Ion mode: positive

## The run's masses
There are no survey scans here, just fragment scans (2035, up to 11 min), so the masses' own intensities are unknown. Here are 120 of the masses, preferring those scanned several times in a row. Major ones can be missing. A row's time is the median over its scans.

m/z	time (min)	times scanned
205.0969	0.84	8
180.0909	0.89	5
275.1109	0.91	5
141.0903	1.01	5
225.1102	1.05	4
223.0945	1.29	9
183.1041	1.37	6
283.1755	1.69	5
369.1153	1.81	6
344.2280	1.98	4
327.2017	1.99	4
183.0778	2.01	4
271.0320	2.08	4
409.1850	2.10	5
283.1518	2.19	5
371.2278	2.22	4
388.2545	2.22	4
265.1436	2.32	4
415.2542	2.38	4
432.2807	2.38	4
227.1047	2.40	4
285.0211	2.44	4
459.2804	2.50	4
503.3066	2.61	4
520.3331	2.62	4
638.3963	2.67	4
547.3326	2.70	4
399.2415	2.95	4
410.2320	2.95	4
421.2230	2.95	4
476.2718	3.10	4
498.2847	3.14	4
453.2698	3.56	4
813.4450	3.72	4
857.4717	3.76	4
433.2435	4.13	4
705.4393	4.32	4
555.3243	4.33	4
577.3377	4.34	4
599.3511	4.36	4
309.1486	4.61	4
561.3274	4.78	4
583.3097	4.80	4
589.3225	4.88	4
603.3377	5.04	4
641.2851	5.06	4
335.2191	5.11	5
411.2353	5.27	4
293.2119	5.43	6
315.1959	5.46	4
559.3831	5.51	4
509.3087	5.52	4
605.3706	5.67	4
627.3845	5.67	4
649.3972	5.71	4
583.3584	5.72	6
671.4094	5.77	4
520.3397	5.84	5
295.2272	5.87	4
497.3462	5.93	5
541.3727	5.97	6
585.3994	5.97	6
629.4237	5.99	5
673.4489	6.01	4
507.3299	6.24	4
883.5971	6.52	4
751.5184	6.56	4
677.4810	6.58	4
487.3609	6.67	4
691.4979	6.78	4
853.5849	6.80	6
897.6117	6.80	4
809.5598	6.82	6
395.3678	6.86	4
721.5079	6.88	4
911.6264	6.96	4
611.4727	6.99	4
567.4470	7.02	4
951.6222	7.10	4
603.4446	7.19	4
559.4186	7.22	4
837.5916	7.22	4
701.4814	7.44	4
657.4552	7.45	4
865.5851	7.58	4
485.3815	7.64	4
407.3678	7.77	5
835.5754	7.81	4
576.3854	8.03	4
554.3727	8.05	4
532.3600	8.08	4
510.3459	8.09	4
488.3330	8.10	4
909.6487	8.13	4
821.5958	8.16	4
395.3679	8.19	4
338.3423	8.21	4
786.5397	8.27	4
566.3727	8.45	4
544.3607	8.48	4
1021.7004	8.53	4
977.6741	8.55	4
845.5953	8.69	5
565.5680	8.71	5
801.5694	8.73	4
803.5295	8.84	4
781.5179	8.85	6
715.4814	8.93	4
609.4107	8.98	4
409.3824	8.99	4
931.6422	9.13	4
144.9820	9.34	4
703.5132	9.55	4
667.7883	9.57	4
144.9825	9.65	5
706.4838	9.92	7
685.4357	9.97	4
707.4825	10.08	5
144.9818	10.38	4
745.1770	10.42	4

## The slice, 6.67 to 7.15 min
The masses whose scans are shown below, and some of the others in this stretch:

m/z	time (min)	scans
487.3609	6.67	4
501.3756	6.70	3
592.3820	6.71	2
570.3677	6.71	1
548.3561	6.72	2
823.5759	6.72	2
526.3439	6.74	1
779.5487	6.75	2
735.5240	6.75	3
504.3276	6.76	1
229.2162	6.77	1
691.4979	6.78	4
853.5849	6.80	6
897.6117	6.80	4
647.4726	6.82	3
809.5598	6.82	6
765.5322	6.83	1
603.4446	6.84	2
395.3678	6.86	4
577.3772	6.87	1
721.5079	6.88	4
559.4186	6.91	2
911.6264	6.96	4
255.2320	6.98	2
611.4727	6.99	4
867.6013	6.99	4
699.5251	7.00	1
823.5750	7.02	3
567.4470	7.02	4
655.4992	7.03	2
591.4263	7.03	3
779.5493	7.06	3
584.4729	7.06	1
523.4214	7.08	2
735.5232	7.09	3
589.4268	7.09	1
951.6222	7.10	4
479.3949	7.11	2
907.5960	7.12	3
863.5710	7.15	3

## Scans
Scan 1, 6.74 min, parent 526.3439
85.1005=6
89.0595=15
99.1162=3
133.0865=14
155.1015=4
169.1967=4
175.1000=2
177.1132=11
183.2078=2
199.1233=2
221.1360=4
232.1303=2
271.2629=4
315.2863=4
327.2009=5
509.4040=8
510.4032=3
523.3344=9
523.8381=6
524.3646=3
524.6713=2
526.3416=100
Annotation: Low-mass fragments fit 99.1162 C7H15+, 89.0595 C4H9O2+, 85.1005 C6H13+. Often a marker: 89.0595 (polyethylene glycol unit); isomers are possible.

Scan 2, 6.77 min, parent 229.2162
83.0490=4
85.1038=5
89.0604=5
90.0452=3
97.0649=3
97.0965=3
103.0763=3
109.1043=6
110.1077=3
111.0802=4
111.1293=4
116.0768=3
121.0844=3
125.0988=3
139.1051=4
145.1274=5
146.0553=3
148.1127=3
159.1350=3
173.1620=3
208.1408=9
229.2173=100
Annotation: Unknown.

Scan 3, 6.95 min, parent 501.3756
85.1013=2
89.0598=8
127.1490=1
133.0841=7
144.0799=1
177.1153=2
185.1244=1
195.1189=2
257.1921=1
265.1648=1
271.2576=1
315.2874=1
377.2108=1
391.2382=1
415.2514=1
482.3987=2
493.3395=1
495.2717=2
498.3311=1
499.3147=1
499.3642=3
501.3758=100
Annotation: Composition C26H54NaO7+; not identified further. This ion alone may not settle the call.

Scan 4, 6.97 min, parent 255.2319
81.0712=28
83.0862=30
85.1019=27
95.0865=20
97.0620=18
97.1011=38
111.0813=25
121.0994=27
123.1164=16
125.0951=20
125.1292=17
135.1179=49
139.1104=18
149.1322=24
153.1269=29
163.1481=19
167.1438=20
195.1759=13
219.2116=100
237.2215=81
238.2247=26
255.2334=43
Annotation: Composition C16H31O2+; not identified further. A better scan would help confirm this.

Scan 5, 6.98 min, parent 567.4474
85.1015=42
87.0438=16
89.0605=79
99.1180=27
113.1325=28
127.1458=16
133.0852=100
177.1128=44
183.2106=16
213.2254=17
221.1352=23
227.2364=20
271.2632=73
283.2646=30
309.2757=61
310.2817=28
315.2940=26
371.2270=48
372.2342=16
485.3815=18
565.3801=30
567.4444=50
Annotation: Likely formula C30H62O9 ([M+H]+, ion C30H63O9+). A better scan would help confirm this. Confidence 0.77.
Fragment ions: 85.1015: C6H13+; 87.0438: C4H7O2+; 89.0605: C4H9O2+; 113.1325: C8H17+; 177.1128: C8H17O4+; 183.2106: C13H27+; 227.2364: C15H31O+; 271.2632: C17H35O2+; 371.2270: C16H35O9+ loss of C14H28; 485.3815: C28H53O6+; 567.4444: C30H63O9+ precursor
Structure candidates for C30H62O9 [M+H]+, most likely first: CCCCCCCCCCCCCCOCCOCCOCCOCCOCCOCCOCCOCCO 0.32; something else 0.68

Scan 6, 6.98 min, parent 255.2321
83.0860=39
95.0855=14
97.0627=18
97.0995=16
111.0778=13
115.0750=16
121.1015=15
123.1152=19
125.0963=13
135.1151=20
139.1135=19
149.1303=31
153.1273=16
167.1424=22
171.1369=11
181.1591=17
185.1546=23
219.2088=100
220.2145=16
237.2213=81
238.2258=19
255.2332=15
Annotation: Composition C16H31O2+; not identified further. A better scan would help confirm this.

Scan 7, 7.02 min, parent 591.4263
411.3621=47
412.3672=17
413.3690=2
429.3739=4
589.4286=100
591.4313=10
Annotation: Likely formula C35H58O7 ([M+H]+, ion C35H59O7+). Much of the strong signal is not assigned to this ion.

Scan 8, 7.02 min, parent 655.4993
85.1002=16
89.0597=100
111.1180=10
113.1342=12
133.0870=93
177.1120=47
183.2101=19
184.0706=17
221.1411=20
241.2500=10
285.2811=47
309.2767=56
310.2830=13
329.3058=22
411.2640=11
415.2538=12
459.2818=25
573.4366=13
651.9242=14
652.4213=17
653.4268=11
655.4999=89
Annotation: Composition C34H71O11+; not identified further. A better scan would help confirm this.

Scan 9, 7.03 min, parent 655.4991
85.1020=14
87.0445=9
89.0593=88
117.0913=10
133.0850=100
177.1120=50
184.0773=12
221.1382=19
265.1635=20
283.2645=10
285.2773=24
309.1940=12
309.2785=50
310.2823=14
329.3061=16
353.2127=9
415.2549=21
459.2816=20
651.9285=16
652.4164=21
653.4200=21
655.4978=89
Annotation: Likely formula C34H70O11 ([M+H]+, ion C34H71O11+). Confidence 0.92.
Fragment ions: 85.1020: C6H13+; 87.0445: C4H7O2+; 89.0593: C4H9O2+; 117.0913: C6H13O2+; 177.1120: C8H17O4+; 221.1382: C10H21O5+; 265.1635: C12H25O6+; 285.2773: C18H37O2+; 309.2785: C20H37O2+; 415.2549: C18H39O10+; 655.4978: C34H71O11+ precursor
Structure candidates for C34H70O11 [M+H]+, most likely first: CCCCCCCCCCCCCCOCCOCCOCCOCCOCCOCCOCCOCCOCCOCCO 0.47; something else 0.53

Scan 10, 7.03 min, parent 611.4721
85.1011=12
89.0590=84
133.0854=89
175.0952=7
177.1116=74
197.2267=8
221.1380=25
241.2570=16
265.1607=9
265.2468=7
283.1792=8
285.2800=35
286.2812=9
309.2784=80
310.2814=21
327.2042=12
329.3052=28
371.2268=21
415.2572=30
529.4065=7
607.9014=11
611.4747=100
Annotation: [M+H]+ of C32H66O10; a weak lead is CCCCCCCCCCCCCCOCCOCCOCCOCCOCCOCCOCCOCCOCCO or something close to it. Confidence 0.69. Class: Organooxygen compounds.
Fragment ions: 85.1011: C6H13+; 89.0590: C4H9O2+; 177.1116: C8H17O4+; 197.2267: C14H29+; 221.1380: C10H21O5+; 309.2784: C20H37O2+; 329.3052: C20H41O3+; 371.2268: C16H35O9+; 529.4065: C30H57O7+; 611.4747: C32H67O10+ precursor

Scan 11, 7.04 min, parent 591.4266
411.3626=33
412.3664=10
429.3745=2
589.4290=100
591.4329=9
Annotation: Ion formula probably C35H59O7+. A better scan would help confirm this. Much of the strong signal is not assigned to this ion.

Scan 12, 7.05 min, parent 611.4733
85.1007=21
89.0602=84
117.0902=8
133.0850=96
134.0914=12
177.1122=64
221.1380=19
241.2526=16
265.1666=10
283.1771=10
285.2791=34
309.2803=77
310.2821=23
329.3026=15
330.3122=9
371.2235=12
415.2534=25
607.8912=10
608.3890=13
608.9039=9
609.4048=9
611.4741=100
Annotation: [M+H]+ of C32H66O10; a weak lead is CCCCCCCCCCCCCCOCCOCCOCCOCCOCCOCCOCCOCCOCCO or something close to it. Confidence 0.69.
Fragment ions: 85.1007: C6H13+; 89.0602: C4H9O2+; 117.0902: C6H13O2+; 177.1122: C8H17O4+; 221.1380: C10H21O5+; 241.2526: C16H33O+; 285.2791: C18H37O2+; 415.2534: C18H39O10+ loss of C14H28; 611.4741: C32H67O10+ precursor

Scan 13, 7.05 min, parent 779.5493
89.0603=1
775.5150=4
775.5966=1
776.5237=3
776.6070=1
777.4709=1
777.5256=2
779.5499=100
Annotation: Ion formula probably C39H80NaO13+. This ion alone may not settle the call.

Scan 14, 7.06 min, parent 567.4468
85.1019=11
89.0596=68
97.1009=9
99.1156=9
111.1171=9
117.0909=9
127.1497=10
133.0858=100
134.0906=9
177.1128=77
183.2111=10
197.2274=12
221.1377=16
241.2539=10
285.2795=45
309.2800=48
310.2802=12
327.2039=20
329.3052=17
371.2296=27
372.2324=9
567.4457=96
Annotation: Likely formula C30H62O9 ([M+H]+, ion C30H63O9+). A better scan would help confirm this. Confidence 0.77.
Fragment ions: 85.1019: C6H13+; 89.0596: C4H9O2+; 97.1009: C7H13+; 111.1171: C8H15+; 117.0909: C6H13O2+; 177.1128: C8H17O4+; 183.2111: C13H27+; 221.1377: C10H21O5+; 285.2795: C18H37O2+; 329.3052: C20H41O3+; 567.4457: C30H63O9+ precursor
Structure candidates for C30H62O9 [M+H]+, most likely first: CCCCCCCCCCCCCCOCCOCCOCCOCCOCCOCCOCCOCCO 0.32; something else 0.68

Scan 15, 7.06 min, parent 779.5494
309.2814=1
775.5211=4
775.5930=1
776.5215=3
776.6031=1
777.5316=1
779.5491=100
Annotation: Ion formula probably C39H80NaO13+. This ion alone may not settle the call.

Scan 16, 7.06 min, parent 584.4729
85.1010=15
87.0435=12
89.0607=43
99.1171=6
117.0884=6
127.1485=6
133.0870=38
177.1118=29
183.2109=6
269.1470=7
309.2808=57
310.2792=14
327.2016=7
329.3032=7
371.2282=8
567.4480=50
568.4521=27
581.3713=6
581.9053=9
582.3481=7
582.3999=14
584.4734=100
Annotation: Elutes with scan 5, and the two masses fit one molecule, C30H62O9, as [M+H]+ there and [M+NH4]+ here. The ion is then C30H66NO9+.

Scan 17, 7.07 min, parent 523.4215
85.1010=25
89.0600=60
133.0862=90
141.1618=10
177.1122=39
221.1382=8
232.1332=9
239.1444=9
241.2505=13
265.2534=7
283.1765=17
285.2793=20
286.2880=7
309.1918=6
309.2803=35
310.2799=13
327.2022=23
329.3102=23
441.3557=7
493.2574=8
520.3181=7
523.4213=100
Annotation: Likely formula C28H58O8 ([M+H]+, ion C28H59O8+). A better scan would help confirm this. Confidence 0.89.
Fragment ions: 85.1010: C6H13+; 285.2793: C18H37O2+; 327.2022: C14H31O8+ loss of C14H28; 441.3557: C26H49O5+; 523.4213: C28H59O8+ precursor
Structure candidates for C28H58O8 [M+H]+, most likely first: CCCCCCCCCCCCCCOCCOCCOCCOCCOCCOCCOCCO 0.36; something else 0.64

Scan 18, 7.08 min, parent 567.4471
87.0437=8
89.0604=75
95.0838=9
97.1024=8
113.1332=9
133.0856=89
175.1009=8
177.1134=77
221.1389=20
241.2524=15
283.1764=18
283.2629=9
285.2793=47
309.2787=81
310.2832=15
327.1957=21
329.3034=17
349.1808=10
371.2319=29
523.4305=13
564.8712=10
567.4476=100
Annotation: Likely formula C30H62O9 ([M+H]+, ion C30H63O9+). A better scan would help confirm this. Confidence 0.77.
Fragment ions: 87.0437: C4H7O2+; 89.0604: C4H9O2+; 113.1332: C8H17+; 221.1389: C10H21O5+; 241.2524: C16H33O+; 283.2629: C18H35O2+; 285.2793: C18H37O2+; 309.2787: C20H37O2+; 329.3034: C20H41O3+; 567.4476: C30H63O9+ precursor
Structure candidates for C30H62O9 [M+H]+, most likely first: CCCCCCCCCCCCCCOCCOCCOCCOCCOCCOCCOCCOCCO 0.32; something else 0.68

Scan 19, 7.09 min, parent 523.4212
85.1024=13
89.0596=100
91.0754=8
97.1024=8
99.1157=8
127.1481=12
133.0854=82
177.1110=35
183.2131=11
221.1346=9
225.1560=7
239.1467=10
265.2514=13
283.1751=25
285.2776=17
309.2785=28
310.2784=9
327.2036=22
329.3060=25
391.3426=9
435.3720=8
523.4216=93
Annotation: Likely formula C28H58O8 ([M+H]+, ion C28H59O8+). Confidence 0.91.
Fragment ions: 91.0754: C4H11O2+; 99.1157: C7H15+; 127.1481: C9H19+; 265.2514: C18H33O+; 283.1751: C12H27O7+; 285.2776: C18H37O2+; 391.3426: C22H47O5+ loss of C6H12O3; 523.4216: C28H59O8+ precursor
Structure candidates for C28H58O8 [M+H]+, most likely first: CCCCCCCCCCCCCCOCCOCCOCCOCCOCCOCCOCCO 0.45; something else 0.55

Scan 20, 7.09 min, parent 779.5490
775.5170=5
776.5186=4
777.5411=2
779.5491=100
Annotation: Ion formula probably C39H80NaO13+. This ion alone may not settle the call.

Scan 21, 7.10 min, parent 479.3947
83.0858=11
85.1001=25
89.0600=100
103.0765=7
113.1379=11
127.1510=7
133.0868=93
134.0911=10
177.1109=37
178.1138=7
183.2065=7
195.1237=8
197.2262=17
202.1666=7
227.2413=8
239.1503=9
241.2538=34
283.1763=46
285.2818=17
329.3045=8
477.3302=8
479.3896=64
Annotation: Low-mass fragments fit 89.0600 C4H9O2+, 83.0858 C6H11+. Often a marker: 89.0600 (polyethylene glycol unit); isomers are possible.

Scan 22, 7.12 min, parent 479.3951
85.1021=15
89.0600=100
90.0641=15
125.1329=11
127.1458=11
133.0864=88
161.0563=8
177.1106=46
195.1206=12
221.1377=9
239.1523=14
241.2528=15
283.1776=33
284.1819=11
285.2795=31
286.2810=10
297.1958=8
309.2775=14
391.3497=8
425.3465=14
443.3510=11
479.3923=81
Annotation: Likely formula C26H54O7 ([M+H]+, ion C26H55O7+). A better scan would help confirm this. Confidence 0.75.
Fragment ions: 125.1329: C9H17+; 241.2528: C16H33O+; 285.2795: C18H37O2+ loss of C8H18O5; 479.3923: C26H55O7+ precursor
Structure candidates for C26H54O7 [M+H]+, most likely first: 3,6,9,12,15,18-Hexaoxadotriacontan-1-ol, CCCCCCCCCCCCCCOCCOCCOCCOCCOCCOCCO 0.18; CCCCCCCCCCOCCOCCOCCOCCOCCOCCCCCCO 0.03; something else 0.79

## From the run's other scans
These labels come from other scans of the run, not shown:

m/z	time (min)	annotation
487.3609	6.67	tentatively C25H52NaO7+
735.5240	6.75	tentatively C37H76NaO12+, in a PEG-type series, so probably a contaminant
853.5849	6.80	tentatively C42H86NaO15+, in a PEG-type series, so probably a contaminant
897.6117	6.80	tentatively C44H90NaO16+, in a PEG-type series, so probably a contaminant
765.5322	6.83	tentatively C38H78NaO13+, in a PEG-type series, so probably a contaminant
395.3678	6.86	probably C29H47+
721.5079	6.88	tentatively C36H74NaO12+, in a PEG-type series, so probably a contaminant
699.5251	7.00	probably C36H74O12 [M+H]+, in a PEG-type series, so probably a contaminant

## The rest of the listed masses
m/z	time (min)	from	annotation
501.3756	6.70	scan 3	probably C26H54NaO7+, in a PEG-type series, so probably a contaminant
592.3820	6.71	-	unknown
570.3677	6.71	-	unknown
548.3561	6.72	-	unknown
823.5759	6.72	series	probably an ethoxylated polymer, in a series 44.026 Da apart in neutral mass
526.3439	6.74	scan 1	unknown
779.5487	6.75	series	probably an ethoxylated polymer, in a series 44.026 Da apart in neutral mass
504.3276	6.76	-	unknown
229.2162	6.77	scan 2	unknown
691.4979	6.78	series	probably an ethoxylated polymer, in a series 44.026 Da apart in neutral mass
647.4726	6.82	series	probably an ethoxylated polymer, in a series 44.026 Da apart in neutral mass
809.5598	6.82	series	probably an ethoxylated polymer, in a series 44.026 Da apart in neutral mass
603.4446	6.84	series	probably an ethoxylated polymer, in a series 44.026 Da apart in neutral mass
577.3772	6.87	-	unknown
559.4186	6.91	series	probably an ethoxylated polymer, in a series 44.026 Da apart in neutral mass
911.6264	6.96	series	probably an ethoxylated polymer, in a series 44.026 Da apart in neutral mass
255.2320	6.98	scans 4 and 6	probably C16H31O2+
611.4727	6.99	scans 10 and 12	tentatively CCCCCCCCCCCCCCOCCOCCOCCOCCOCCOCCOCCOCCOCCO or an isomer, C32H66O10 [M+H]+, usually a lab contaminant
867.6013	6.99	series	probably an ethoxylated polymer, in a series 44.026 Da apart in neutral mass
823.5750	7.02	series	probably an ethoxylated polymer, in a series 44.026 Da apart in neutral mass
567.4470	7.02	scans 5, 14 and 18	probably C30H62O9 [M+H]+, in a PEG-type series, so probably a contaminant
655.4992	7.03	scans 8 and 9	probably C34H70O11 [M+H]+, in a PEG-type series, so probably a contaminant
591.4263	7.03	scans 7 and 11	probably C35H58O7 [M+H]+ (the spectrum may be mixed)
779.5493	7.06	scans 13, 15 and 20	tentatively C39H80NaO13+, in a PEG-type series, so probably a contaminant
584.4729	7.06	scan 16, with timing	probably [M+NH4]+ of the molecule that gives 567.4470 (C30H62O9), in a PEG-type series, so probably a contaminant
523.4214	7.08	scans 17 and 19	probably C28H58O8 [M+H]+, in a PEG-type series, so probably a contaminant
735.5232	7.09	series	probably an ethoxylated polymer, in a series 44.026 Da apart in neutral mass
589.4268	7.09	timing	probably [M+Na]+ of the molecule that gives 567.4470 (C30H62O9), in a PEG-type series, so probably a contaminant
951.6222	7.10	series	probably an ethoxylated polymer, in a series 44.026 Da apart in neutral mass
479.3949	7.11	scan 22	probably C26H54O7 [M+H]+, in a PEG-type series, so probably a contaminant
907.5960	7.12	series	probably an ethoxylated polymer, in a series 44.026 Da apart in neutral mass
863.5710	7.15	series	probably an ethoxylated polymer, in a series 44.026 Da apart in neutral mass

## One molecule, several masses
- At 7.02 min, 3 masses probably come from one molecule, C30H62O9, in a PEG-type series, so probably a contaminant: 567.4470 [M+H]+, 589.4268 [M+Na]+ and 584.4729 [M+NH4]+.